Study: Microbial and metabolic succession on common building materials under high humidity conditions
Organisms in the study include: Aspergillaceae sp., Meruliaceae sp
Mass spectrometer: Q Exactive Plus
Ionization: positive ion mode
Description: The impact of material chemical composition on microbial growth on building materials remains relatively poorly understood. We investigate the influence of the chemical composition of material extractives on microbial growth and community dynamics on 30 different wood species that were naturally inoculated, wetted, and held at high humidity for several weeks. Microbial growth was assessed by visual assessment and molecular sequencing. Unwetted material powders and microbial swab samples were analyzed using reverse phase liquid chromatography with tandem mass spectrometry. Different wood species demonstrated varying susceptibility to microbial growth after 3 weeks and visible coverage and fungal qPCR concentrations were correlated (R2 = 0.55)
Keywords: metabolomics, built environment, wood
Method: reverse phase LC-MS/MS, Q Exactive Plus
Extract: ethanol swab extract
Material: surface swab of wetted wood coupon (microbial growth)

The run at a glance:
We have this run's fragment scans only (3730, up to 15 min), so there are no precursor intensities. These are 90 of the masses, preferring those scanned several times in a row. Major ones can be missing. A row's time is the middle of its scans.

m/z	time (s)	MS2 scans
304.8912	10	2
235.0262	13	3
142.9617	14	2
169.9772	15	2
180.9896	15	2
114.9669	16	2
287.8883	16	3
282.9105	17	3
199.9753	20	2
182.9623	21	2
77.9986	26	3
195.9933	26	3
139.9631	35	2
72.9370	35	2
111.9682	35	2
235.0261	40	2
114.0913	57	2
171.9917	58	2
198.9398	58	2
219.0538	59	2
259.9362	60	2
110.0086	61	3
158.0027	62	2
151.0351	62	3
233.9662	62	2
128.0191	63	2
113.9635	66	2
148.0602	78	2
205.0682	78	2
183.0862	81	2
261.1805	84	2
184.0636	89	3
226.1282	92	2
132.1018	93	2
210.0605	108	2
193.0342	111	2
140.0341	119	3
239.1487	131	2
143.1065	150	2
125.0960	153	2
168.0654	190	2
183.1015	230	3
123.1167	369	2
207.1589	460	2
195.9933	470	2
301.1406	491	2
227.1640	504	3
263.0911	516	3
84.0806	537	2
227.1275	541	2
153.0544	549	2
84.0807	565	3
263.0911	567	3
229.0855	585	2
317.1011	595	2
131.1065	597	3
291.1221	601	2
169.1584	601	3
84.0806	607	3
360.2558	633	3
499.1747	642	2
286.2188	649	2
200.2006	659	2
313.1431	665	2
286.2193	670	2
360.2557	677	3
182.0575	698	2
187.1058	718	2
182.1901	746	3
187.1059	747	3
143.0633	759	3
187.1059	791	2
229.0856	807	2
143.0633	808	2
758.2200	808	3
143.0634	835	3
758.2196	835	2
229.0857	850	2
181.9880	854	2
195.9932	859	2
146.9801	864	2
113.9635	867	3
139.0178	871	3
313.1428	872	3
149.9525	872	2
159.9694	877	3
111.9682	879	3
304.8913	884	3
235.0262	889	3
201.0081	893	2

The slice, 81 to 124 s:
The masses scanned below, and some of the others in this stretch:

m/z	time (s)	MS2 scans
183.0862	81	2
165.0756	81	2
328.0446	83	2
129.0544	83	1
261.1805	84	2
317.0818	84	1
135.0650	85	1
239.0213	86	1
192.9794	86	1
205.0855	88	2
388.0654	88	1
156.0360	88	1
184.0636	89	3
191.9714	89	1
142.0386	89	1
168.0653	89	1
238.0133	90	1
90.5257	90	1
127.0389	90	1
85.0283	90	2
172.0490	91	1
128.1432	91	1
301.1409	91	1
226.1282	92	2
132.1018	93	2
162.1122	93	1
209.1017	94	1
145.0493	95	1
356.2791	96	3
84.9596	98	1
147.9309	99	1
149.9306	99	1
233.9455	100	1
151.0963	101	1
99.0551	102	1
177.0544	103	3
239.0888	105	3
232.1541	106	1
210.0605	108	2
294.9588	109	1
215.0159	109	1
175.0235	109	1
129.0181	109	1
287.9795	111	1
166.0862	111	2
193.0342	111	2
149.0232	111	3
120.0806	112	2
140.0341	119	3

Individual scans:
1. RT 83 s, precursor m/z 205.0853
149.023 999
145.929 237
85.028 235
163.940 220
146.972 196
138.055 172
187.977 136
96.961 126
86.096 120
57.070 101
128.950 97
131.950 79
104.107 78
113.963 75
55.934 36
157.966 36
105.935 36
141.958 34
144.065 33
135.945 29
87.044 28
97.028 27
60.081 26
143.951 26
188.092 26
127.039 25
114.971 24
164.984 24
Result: Neutral losses: C4H8 to 149.023. Fragments with one fitting formula: 138.055 C7H8NO2+, 86.096 C5H12N+, 85.028 C4H5O2+, 57.070 C4H9+.

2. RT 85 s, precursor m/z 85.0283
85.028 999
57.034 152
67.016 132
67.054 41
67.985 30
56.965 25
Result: Ion formula C4H5O2+; adduct and structure open. Possibly formed in the source.

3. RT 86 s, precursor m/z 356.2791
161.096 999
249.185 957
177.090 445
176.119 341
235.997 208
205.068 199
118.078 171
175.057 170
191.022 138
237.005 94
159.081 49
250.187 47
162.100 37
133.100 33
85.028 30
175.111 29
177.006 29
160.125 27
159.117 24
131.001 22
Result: Tentatively 1,4-bis(2-tert-butylperoxypropan-2-yl)benzene, CC(C)(C)OOC(C)(C)c1ccc(C(C)(C)OOC(C)(C)C)cc1 (C20H34O4, [M+NH4]+).
Structure candidates for C20H34O4 [M+NH4]+, most likely first:
  1,4-bis(2-tert-butylperoxypropan-2-yl)benzene, CC(C)(C)OOC(C)(C)c1ccc(C(C)(C)OOC(C)(C)C)cc1 55%
  not listed 45%
Peak formulas, by exact mass:
  118.078 C9H10+•
  159.081 C11H11O+
  161.096 C11H13O+
  176.119 C12H16O+•
  177.090 C11H13O2+

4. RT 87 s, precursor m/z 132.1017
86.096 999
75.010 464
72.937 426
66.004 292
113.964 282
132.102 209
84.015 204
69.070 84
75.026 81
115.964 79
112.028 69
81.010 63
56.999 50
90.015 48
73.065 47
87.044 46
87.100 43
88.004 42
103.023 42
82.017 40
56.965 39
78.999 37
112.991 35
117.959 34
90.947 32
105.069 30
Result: Ion formula C6H14NO2+; adduct and structure open. This scan alone may not settle the call. Much of the strong signal is not assigned to this ion.

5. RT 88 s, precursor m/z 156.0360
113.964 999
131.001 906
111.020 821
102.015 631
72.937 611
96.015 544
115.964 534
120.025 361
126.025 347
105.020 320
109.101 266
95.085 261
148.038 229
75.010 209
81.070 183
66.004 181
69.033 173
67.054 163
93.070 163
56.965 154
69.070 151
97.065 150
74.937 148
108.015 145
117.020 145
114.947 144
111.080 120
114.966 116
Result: Neutral losses: CH2O to 126.025, C2H4O2 to 96.015.

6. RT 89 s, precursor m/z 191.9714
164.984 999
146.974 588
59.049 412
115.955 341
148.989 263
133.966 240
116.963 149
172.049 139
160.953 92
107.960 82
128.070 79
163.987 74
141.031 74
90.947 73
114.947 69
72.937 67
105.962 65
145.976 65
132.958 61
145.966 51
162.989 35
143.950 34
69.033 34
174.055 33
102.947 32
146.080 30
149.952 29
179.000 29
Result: Reads as inorganic or metal-containing ion.

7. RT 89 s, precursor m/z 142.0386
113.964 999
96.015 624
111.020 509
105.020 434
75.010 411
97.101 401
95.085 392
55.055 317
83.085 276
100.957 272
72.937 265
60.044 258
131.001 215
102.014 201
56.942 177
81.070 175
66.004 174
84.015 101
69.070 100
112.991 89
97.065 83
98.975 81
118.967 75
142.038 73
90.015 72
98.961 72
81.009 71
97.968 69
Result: Fragments with one fitting formula: 60.044 C2H6NO+.

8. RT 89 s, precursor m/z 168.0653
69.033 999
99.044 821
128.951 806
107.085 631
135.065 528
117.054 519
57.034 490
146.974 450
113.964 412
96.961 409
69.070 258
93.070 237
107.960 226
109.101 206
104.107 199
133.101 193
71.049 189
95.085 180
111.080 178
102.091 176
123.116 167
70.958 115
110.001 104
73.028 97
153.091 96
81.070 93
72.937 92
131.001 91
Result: Ion formula probably C8H10NO3+. Much of the strong signal is not assigned to this ion.

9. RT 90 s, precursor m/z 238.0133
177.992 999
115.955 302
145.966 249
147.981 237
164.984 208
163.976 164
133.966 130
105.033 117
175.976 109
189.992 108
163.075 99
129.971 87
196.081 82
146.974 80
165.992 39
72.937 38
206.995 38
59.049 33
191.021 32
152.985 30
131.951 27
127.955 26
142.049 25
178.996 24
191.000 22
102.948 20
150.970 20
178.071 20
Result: Reads as inorganic or metal-containing ion.

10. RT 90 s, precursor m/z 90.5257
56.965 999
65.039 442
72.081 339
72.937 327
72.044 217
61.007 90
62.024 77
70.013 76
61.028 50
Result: No annotation.

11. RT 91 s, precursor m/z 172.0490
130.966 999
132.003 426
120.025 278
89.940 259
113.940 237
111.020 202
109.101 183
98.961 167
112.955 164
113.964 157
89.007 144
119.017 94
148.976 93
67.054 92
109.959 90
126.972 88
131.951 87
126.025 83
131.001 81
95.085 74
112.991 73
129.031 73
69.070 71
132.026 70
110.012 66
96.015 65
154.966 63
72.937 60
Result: Fragments with one fitting formula: 67.054 C5H7+.

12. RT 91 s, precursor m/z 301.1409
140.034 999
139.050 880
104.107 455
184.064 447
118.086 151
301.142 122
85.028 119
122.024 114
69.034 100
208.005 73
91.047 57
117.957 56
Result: Ion formula C16H22NaO4+; adduct and structure open. This ion alone may not settle the call. Much of the strong signal is not assigned to this ion.

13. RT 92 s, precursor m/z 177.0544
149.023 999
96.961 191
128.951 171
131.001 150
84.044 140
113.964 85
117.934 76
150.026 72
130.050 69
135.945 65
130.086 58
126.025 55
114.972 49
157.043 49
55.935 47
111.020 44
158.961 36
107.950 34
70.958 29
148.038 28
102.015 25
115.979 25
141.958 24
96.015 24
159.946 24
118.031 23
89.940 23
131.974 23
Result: Tentatively Monoethyl phthalate, CCOC(=O)c1ccccc1C(=O)O (C10H10O4, [M+H-H2O]+).
Structure candidates for C10H10O4 [M+H-H2O]+, most likely first:
  Monoethyl phthalate, CCOC(=O)c1ccccc1C(=O)O 65%
  not listed 35%
Peak formulas, by exact mass:
  149.023 C8H5O3+ (loss of C2H4)

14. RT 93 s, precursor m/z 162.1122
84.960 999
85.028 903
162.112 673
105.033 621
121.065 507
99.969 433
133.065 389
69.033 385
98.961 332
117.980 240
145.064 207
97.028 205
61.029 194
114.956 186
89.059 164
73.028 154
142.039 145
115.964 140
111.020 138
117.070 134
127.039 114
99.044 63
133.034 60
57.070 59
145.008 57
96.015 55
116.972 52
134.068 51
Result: Ion formula probably C7H16NO3+. Much of the strong signal is not assigned to this ion.

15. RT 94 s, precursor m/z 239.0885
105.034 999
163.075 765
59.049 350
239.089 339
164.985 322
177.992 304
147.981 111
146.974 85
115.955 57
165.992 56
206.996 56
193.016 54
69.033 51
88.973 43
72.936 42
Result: Tentatively Lactone G (AA-DEG), O=C1CCCCC(=O)OCCOCCO1 (C10H16O5, [M+Na]+). This ion alone may not settle the call.
Peak formulas, by exact mass:
  59.049 C3H7O+ (loss of C7H9NaO4)
  69.033 C4H5O+ (loss of C6H11NaO4)
  105.034 C7H5O+
  163.075 C10H11O2+
  239.089 C10H16NaO5+ (precursor)

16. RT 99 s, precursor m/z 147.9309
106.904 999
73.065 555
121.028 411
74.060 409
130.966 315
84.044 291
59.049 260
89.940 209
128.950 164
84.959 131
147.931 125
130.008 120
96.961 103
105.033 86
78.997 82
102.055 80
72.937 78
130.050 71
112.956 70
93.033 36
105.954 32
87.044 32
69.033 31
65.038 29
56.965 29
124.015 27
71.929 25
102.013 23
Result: Unassigned.

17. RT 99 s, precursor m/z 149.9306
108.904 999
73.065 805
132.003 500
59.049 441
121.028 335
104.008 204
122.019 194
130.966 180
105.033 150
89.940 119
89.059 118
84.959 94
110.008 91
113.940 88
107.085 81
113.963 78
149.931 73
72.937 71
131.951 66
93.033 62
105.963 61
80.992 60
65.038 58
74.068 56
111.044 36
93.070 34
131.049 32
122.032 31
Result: Unknown.

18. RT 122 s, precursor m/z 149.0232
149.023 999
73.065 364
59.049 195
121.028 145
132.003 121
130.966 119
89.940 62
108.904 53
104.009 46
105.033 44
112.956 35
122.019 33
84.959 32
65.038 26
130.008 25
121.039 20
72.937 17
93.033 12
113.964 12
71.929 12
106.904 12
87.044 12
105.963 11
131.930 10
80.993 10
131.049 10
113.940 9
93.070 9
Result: Ion formula probably C8H5O3+. This scan alone may not settle the call.

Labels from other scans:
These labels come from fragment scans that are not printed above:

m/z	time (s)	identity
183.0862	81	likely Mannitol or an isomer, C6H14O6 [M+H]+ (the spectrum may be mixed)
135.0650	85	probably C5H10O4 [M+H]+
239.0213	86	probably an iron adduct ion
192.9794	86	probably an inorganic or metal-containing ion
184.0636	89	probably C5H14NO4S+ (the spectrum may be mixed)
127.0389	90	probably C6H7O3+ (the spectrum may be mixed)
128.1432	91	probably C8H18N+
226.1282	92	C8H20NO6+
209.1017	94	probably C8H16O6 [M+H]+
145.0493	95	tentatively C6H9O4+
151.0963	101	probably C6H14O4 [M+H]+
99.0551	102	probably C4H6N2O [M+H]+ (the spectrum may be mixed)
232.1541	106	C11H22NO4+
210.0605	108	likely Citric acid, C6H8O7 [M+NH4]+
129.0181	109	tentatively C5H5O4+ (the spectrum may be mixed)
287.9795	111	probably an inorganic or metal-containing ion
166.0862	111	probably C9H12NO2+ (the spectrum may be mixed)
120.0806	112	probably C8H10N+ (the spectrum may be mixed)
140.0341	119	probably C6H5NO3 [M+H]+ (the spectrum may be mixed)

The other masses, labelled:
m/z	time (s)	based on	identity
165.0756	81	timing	probably [M+H-H2O]+ of the molecule that gives 183.0862 (likely Mannitol or an isomer)
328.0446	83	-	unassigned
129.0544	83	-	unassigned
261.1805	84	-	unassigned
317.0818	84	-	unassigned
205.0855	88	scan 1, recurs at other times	unassigned (perhaps background, or a peak's tail)
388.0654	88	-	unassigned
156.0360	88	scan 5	unassigned
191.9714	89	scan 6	probably an inorganic or metal-containing ion
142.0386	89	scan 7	unassigned
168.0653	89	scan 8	tentatively C8H10NO3+ (the spectrum may be mixed)
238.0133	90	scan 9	probably an inorganic or metal-containing ion
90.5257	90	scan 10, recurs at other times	unassigned (perhaps background, or a peak's tail)
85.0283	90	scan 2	probably C4H5O2+
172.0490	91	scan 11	unassigned
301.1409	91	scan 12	probably C16H22NaO4+ (the spectrum may be mixed)
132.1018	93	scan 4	probably C6H14NO2+ (the spectrum may be mixed)
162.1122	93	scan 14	tentatively C7H16NO3+ (the spectrum may be mixed)
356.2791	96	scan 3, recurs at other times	tentatively 1,4-bis(2-tert-butylperoxypropan-2-yl)benzene, C20H34O4 [M+NH4]+, usually a lab contaminant (perhaps background, or a peak's tail)
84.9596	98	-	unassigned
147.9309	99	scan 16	unassigned
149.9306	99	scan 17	unassigned
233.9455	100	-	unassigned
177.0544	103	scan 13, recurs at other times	tentatively Monoethyl phthalate, C10H10O4 [M+H-H2O]+, usually a lab contaminant (perhaps background, or a peak's tail)
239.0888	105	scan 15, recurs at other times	tentatively Lactone G (AA-DEG), C10H16O5 [M+Na]+, usually a lab contaminant (perhaps background, or a peak's tail)
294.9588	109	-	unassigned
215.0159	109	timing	probably [M+Na]+ of the molecule that gives 210.0605 (likely Citric acid)
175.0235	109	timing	probably [M+H-H2O]+ of the molecule that gives 210.0605 (likely Citric acid)
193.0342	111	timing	probably [M+H]+ of the molecule that gives 210.0605 (likely Citric acid)
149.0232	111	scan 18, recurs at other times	tentatively C8H5O3+ (perhaps background, or a peak's tail)

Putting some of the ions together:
- At 81 s, 2 masses probably come from one molecule, likely Mannitol or an isomer (C6H14O6): 183.0862 [M+H]+ and 165.0756 [M+H-H2O]+.
- At 108 s, 4 masses probably come from one molecule, likely Citric acid (C6H8O7): 210.0605 [M+NH4]+, 193.0342 [M+H]+, 215.0159 [M+Na]+ and 175.0235 [M+H-H2O]+.